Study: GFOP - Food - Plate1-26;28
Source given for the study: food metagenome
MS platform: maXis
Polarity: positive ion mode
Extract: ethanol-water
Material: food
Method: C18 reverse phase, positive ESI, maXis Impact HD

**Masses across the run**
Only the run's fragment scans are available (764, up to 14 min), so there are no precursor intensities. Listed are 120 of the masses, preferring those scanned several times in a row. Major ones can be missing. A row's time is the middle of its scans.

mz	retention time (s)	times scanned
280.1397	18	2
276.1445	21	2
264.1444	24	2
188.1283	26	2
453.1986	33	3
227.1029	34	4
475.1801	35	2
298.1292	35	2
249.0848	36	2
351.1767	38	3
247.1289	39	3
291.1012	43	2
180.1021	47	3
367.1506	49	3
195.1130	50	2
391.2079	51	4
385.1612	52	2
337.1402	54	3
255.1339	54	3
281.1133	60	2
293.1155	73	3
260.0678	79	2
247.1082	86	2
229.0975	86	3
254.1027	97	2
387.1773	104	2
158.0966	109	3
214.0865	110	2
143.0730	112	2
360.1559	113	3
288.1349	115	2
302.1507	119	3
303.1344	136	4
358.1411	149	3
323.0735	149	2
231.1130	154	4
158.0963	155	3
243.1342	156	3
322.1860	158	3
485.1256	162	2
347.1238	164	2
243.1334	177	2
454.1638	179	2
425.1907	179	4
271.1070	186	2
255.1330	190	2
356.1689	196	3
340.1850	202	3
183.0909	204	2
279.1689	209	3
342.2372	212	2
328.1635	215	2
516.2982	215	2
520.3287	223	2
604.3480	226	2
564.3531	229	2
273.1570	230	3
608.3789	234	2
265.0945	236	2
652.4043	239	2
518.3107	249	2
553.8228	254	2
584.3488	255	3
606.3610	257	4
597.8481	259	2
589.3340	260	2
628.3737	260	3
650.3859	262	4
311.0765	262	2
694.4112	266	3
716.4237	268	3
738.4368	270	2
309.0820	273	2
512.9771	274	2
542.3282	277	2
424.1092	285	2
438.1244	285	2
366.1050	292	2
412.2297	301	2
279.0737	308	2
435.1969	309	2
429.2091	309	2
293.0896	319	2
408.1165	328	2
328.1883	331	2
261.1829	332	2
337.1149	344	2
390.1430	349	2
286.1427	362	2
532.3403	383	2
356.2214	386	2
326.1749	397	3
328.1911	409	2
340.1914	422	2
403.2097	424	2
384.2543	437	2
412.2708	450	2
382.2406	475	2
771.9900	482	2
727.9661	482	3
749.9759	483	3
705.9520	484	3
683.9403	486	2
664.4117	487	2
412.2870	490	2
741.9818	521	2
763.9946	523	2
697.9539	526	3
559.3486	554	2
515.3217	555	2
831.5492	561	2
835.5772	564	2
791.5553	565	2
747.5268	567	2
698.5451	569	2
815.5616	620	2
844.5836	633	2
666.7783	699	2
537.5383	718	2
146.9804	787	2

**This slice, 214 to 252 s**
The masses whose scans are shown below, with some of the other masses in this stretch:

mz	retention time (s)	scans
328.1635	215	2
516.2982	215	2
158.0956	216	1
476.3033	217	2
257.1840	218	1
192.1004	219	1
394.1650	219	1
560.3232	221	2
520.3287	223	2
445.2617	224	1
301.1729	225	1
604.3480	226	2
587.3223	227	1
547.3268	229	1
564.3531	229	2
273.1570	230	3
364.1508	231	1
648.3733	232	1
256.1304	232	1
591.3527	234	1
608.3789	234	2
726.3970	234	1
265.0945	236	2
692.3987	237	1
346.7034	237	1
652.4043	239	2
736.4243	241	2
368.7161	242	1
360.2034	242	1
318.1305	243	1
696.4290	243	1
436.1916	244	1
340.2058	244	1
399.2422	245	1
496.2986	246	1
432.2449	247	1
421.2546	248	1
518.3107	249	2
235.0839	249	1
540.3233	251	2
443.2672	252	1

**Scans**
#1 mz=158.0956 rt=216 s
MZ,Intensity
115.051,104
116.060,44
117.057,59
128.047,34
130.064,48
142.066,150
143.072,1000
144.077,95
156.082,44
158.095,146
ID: C11H12N+; most likely C11H11N as [M+H]+. No structure assigned. Confidence 0.79.
Peaks:
130.064 C9H8N+ (loss of C2H4)
142.066 C10H8N+ (loss of CH4)
158.095 C11H12N+ (precursor)

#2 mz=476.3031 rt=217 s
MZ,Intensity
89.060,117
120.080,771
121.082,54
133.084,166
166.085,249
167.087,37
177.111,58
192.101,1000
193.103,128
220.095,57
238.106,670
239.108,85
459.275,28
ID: Best ion formula, uncertain: C20H46NO11+. This scan alone may not settle the call. Confidence 0.71.
Peaks:
89.060 C4H9O2+
133.084 C6H13O3+
166.085 C9H12NO2+
177.111 C8H17O4+
192.101 C11H14NO2+
220.095 C12H14NO3+
238.106 C12H16NO4+

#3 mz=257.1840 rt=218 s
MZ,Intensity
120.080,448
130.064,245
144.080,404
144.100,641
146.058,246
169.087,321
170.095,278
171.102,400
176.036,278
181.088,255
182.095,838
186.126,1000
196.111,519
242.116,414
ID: No confident match or formula.

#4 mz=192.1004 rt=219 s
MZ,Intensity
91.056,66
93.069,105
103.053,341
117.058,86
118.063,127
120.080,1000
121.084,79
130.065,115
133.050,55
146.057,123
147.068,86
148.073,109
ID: Best ion formula, uncertain: C11H14NO2+. This scan alone may not settle the call. Confidence 0.78.
Peaks:
93.069 C7H9+ (loss of C4H5NO2)
103.053 C8H7+ (loss of C3H7NO2)
120.080 C8H10N+ (loss of C3H4O2)
130.065 C9H8N+ (loss of C2H6O2)

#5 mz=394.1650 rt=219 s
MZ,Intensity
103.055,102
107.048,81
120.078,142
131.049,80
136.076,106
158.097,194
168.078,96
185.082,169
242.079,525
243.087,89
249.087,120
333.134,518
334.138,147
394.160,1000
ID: Fragments with one fitting formula: 158.097 C11H12N+, 103.055 C8H7+.

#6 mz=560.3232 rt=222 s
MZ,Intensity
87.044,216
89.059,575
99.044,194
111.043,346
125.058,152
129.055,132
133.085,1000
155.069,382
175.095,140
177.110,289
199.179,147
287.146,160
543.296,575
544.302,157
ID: C24H50NO13+; most likely C24H46O13 as [M+NH4]+. No structure assigned. This scan alone may not settle the call. Confidence 0.87.
Peaks:
87.044 C4H7O2+
89.059 C4H9O2+
99.044 C5H7O2+
111.043 C6H7O2+
129.055 C6H9O3+
133.085 C6H13O3+
155.069 C8H11O3+
175.095 C8H15O4+
287.146 C14H23O6+
543.296 C24H47O13+ (loss of NH3)

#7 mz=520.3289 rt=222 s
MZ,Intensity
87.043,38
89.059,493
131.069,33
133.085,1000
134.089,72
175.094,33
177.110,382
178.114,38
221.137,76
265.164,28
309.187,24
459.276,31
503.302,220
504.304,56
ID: [M+NH4]+, C22H46O12, OCCOCCOCCOCCOCCOCCOCCOCCOCCOCCOCCO, undecaethylene glycol [level 2].
Peaks:
87.043 C4H7O2+
89.059 C4H9O2+ from *CCOCCO
131.069 C6H11O3+
133.085 C6H13O3+ from *CCOCCOCCO
177.110 C8H17O4+ from *CCOCCOCCOCCO
221.137 C10H21O5+ from *CCOCCOCCOCCOCCO
503.302 C22H47O12+ (loss of NH3)

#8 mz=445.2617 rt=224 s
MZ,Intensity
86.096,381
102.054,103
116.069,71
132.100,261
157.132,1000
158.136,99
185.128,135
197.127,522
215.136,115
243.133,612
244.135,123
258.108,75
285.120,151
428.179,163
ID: C20H37N4O7+; most likely C20H36N4O7 as [M+H]+. No structure assigned. Confidence 0.94.
Peaks:
86.096 C5H12N+
102.054 C4H8NO2+
157.132 C8H17N2O+
185.128 C9H17N2O2+
197.127 C10H17N2O2+
243.133 C11H19N2O4+
258.108 C10H16N3O5+ (loss of C10H21NO2)
285.120 C11H17N4O5+ (loss of C9H20O2)

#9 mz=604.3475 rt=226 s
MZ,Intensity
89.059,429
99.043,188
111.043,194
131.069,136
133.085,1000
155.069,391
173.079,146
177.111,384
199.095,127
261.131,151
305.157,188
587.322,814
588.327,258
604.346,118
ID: Neutral losses: NH3 to 587.322. Candidate ion formulas, none certain: C33H50NO9+, score 0.50; C31H51NNaO9+, score 0.20. If right, neutral C33H46O9, [M+NH4]+. Assuming C33H50NO9+: fragments: 587.322 C33H47O9+, 305.157 C14H25O7+, 261.131 C12H21O6+, 199.095 C10H15O4+, 155.069 C8H11O3+, 131.069 C6H11O3+, 111.043 C6H7O2+, 99.043 C5H7O2+.

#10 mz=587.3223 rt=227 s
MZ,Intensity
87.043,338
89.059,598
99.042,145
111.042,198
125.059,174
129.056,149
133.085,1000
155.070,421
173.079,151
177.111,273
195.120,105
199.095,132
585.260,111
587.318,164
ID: Best ion formula, uncertain: C26H51O14+. Confidence 0.73.
Peaks:
87.043 C4H7O2+
89.059 C4H9O2+
125.059 C7H9O2+
129.056 C6H9O3+
133.085 C6H13O3+
155.070 C8H11O3+
173.079 C8H13O4+
177.111 C8H17O4+
199.095 C10H15O4+

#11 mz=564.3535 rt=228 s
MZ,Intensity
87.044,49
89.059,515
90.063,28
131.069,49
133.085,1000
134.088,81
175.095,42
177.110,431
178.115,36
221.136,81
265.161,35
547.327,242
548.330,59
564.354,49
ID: [M+NH4]+ of dodecaethylene glycol (C24H50O13); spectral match. OCCOCCOCCOCCOCCOCCOCCOCCOCCOCCOCCOCCO.
Peaks:
87.044 C4H7O2+
89.059 C4H9O2+ from *CCOCCO
131.069 C6H11O3+
133.085 C6H13O3+ from *CCOCCOCCO
175.095 C8H15O4+
177.110 C8H17O4+ from *CCOCCOCCOCCO
221.136 C10H21O5+ from *CCOCCOCCOCCOCCO
265.161 C19H21O+
564.354 C24H54NO13+ (precursor)

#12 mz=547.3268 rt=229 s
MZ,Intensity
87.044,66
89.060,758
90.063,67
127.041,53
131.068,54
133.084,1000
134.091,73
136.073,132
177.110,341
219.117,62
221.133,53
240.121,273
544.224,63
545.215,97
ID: Comes out with scan 11, and together they fit one molecule, C24H50O13, as [M+NH4]+ there and [M+H]+ here. That would make the ion C24H51O13+.

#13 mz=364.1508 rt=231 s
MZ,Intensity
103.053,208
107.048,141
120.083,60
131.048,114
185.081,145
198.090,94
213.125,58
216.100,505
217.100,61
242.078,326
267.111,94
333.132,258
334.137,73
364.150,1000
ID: Candidate ion formulas, none certain: C17H22N3O6+, score 0.49.

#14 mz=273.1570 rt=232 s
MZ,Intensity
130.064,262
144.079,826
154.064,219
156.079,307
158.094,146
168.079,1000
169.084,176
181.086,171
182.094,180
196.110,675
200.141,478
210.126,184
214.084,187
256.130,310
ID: C16H21N2O2+; most likely C16H20N2O2 as [M+H]+. No structure assigned. Confidence 0.99.
Peaks:
130.064 C9H8N+ (loss of C7H13NO2)
154.064 C11H8N+ (loss of C5H13NO2)
156.079 C11H10N+ (loss of C5H11NO2)
168.079 C12H10N+ (loss of C4H11NO2)
196.110 C14H14N+ (loss of C2H7NO2)
200.141 C14H18N+ (loss of C2H3NO2)
210.126 C15H16N+ (loss of CH5NO2)
214.084 C13H12NO2+ (loss of C3H9N)
Chance of each structure for C16H20N2O2 [M+H]+:
CC(C)CC1NC(C(=O)O)Cc2c1[nH]c1ccccc21 (25%)
CCCCC1NC(C(=O)O)Cc2c1[nH]c1ccccc21 (6%)
CC(C)=CCc1[nH]c2ccccc2c1CC(N)C(=O)O (4%)
other (65%)

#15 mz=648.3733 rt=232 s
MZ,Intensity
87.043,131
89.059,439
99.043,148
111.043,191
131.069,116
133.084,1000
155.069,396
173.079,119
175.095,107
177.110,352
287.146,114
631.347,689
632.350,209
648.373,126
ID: C28H58NO15+; most likely C28H54O15 as [M+NH4]+. No structure assigned. This scan alone may not settle the call. Confidence 0.83.
Peaks:
87.043 C4H7O2+
89.059 C4H9O2+
99.043 C5H7O2+
111.043 C6H7O2+
131.069 C6H11O3+
133.084 C6H13O3+
155.069 C8H11O3+
175.095 C8H15O4+
287.146 C14H23O6+
631.347 C28H55O15+ (loss of NH3)
648.373 C28H58NO15+ (precursor)
Chance of each structure for C28H54O15 [M+NH4]+:
OCCOCCOCCOCCOCCOCCOC1COC2C(OCCOCCOCCOCCOCCO)COC12 (in silico) (7%)
O=C(O)CCCCC(=O)OCCOCCOCCOCCOCCOCCOCCOCCOCCOCCOCCO (4%)
other (89%)

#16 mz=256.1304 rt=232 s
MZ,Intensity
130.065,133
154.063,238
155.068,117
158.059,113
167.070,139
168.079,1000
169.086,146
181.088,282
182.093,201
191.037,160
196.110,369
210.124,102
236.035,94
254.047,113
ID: Appears at about the same time as scan 14, and the two masses fit one molecule, C16H20N2O2, as [M+H]+ there and [M+H-NH3]+ here. Going by this scan only: C14H19NNaO2+; most likely C14H19NO2 as [M+Na]+. No structure assigned. This ion alone may not settle the call. Confidence 0.79.
Peaks:
130.065 C9H8N+ (loss of C5H11NaO2)
154.063 C9H9NNa+ (loss of C5H10O2)
182.093 C11H13NNa+ (loss of C3H6O2)
196.110 C12H15NNa+ (loss of C2H4O2)
210.124 C13H17NNa+ (loss of CH2O2)

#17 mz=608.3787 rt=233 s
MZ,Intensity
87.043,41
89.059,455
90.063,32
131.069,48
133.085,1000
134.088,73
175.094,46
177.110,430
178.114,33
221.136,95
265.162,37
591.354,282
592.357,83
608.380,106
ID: Neutral losses: NH3 to 591.354. Fragments with one fitting formula: 89.059 C4H9O2+.

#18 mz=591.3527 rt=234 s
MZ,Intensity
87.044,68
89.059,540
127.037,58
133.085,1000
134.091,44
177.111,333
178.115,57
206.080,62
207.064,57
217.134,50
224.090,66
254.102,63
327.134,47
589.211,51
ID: Tentatively HO-PEG13-OH, OCCOCCOCCOCCOCCOCCOCCOCCOCCOCCOCCOCCOCCO or a related isomer (C26H54O14, [M+H]+). This ion alone may not settle the call. Confidence 0.52.
Peaks:
87.044 C4H7O2+
89.059 C4H9O2+
133.085 C6H13O3+
177.111 C8H17O4+
207.064 C11H11O4+

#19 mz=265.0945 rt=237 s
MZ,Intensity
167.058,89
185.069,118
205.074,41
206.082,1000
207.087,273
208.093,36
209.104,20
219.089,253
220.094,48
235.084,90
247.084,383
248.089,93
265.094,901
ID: Neutral losses: H2O to 247.084, CH2O2 to 219.089. Candidate ion formulas, none certain: C11H13N4O4+, score 0.35; C14H14N2NaO2+, score 0.23.

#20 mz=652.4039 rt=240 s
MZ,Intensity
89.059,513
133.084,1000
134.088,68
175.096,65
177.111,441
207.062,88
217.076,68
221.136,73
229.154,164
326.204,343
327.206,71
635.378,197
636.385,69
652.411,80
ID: The ion is C35H58NO10+. This scan alone may not settle the call. Confidence 0.94.
Peaks:
175.096 C8H15O4+
635.378 C35H55O10+ (loss of NH3)
652.411 C35H58NO10+ (precursor)

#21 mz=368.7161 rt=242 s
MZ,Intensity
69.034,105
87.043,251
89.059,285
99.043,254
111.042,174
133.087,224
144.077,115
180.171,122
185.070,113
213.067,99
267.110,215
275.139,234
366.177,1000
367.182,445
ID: Fragments with one fitting formula: 89.059 C4H9O2+, 87.043 C4H7O2+.

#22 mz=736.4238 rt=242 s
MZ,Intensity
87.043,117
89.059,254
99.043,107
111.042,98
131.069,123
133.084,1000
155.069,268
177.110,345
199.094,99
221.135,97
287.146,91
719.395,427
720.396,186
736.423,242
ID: Neutral losses: NH3 to 719.395. Fragments with one fitting formula: 89.059 C4H9O2+, 87.043 C4H7O2+.

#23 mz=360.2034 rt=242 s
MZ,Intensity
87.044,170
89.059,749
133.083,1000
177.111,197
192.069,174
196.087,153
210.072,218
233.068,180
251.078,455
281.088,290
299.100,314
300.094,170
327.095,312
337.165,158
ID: Best ion formula, uncertain: C17H30NO7+. This spectrum alone may not be enough to confirm it. Some main peaks are unassigned, so the spectrum may be mixed.

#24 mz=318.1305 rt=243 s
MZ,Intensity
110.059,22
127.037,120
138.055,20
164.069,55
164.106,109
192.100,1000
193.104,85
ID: C17H20NO5+; most likely C17H19NO5 as [M+H]+. No structure assigned.

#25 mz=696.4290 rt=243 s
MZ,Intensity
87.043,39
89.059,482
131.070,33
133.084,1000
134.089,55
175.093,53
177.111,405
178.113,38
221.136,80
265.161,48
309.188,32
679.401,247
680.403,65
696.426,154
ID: Neutral losses: NH3 to 679.401. Fragments with one fitting formula: 89.059 C4H9O2+.

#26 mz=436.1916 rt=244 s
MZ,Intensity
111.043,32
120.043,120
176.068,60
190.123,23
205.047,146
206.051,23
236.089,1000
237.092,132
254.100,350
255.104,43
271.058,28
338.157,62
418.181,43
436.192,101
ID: Candidate ion formulas, none certain: C21H30N3O5S+, score 0.13.

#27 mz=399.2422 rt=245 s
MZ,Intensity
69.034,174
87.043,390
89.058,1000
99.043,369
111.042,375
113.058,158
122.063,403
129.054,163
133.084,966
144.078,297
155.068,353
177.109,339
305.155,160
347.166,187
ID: Best ion formula, uncertain: C18H39O7S+. This spectrum alone may not be enough to confirm it. Some main peaks are unassigned, so the spectrum may be mixed.

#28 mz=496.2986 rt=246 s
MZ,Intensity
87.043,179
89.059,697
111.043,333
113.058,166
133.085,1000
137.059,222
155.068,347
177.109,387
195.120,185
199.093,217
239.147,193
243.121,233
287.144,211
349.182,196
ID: Fragments with one fitting formula: 89.059 C4H9O2+, 87.043 C4H7O2+.

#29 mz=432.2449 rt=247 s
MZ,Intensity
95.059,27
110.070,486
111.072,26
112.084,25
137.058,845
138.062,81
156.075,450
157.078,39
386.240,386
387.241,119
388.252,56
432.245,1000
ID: C23H34N3O5+; most likely C23H33N3O5 as [M+H]+. No structure assigned. Confidence 0.73.
Peaks:
110.070 C5H8N3+
386.240 C22H32N3O3+ (loss of CH2O2)
432.245 C23H34N3O5+ (precursor)
Chance of each structure for C23H33N3O5 [M+H]+:
COc1cc(CCCCCCCCCC(=O)NC(Cc2cnc[nH]2)C(=O)O)ccc1O (in silico) (6%)
O=C(CCCCCCCCCCc1ccc(O)c(O)c1)NC(Cc1cnc[nH]1)C(=O)O (in silico) (3%)
CCCCCC(CC(=O)CCc1ccc(O)c(OC)c1)n1cnc(CC(N)C(=O)O)c1 (in silico) (3%)
other (88%)

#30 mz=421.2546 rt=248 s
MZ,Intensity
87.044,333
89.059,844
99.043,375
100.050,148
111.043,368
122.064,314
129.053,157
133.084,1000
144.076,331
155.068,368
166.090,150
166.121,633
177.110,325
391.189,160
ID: Fragments with one fitting formula: 89.059 C4H9O2+, 87.044 C4H7O2+.

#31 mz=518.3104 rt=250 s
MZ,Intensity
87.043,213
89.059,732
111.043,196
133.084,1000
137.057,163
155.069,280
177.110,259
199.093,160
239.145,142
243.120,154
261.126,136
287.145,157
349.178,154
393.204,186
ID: Fragments with one fitting formula: 89.059 C4H9O2+, 87.043 C4H7O2+.

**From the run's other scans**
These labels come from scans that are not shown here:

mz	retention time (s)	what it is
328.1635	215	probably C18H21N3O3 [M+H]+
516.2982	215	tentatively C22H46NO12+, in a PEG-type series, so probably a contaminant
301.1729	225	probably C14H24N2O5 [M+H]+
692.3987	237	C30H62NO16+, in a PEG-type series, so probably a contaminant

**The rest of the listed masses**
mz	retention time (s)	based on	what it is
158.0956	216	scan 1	probably C11H11N [M+H]+
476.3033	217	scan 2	tentatively C20H46NO11+
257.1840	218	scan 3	unassigned
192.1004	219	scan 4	tentatively C11H14NO2+
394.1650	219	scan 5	unassigned
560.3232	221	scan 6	probably C24H46O13 [M+NH4]+, in a PEG-type series, so probably a contaminant
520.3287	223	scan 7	putatively undecaethylene glycol, C22H46O12 [M+NH4]+, usually a lab contaminant
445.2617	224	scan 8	probably C20H36N4O7 [M+H]+
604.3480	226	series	probably a PEG-type polymer or detergent, one of a series with steps of C2H4O
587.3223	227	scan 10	tentatively C26H51O14+
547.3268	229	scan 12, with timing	probably [M+H]+ of the molecule that gives 564.3531 (putatively dodecaethylene glycol), usually a lab contaminant
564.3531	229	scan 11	putatively dodecaethylene glycol, C24H50O13 [M+NH4]+, usually a lab contaminant
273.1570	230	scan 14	probably C16H20N2O2 [M+H]+
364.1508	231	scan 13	unassigned
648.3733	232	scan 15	probably C28H54O15 [M+NH4]+, in a PEG-type series, so probably a contaminant
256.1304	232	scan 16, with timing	probably C14H19NO2 [M+Na]+, though it may just be [M+H-NH3]+ of the molecule that gives 273.1570 (C16H20N2O2)
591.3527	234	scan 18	tentatively HO-PEG13-OH or an isomer, C26H54O14 [M+H]+, usually a lab contaminant
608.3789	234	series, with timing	probably [M+NH4]+ of the molecule that gives 591.3527 (tentatively HO-PEG13-OH or an isomer), usually a lab contaminant
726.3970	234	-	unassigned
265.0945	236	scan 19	unassigned
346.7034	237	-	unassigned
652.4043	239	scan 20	probably C35H58NO10+, in a PEG-type series, so probably a contaminant
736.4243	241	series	probably a PEG-type polymer or detergent, one of a series with steps of C2H4O
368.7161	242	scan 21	unassigned
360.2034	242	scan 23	tentatively C17H30NO7+ (the spectrum may be mixed)
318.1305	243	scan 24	probably C17H19NO5 [M+H]+
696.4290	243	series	probably a PEG-type polymer or detergent, one of a series with steps of C2H4O
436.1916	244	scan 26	unassigned
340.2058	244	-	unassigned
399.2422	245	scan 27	tentatively C18H39O7S+ (the spectrum may be mixed)
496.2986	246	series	probably a PEG-type polymer or detergent, one of a series with steps of C2H4O
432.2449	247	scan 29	probably C23H33N3O5 [M+H]+
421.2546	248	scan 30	unassigned
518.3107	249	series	probably a PEG-type polymer or detergent, one of a series with steps of C2H4O
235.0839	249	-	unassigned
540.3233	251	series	probably a PEG-type polymer or detergent, one of a series with steps of C2H4O
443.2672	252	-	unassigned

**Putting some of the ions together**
- At 229 s, 2 masses probably come from one molecule, putatively dodecaethylene glycol (C24H50O13), usually a lab contaminant: 564.3531 [M+NH4]+ and 547.3268 [M+H]+.
- At 234 s, 2 masses probably come from one molecule, tentatively HO-PEG13-OH or an isomer (C26H54O14), usually a lab contaminant: 591.3527 [M+H]+ and 608.3789 [M+NH4]+.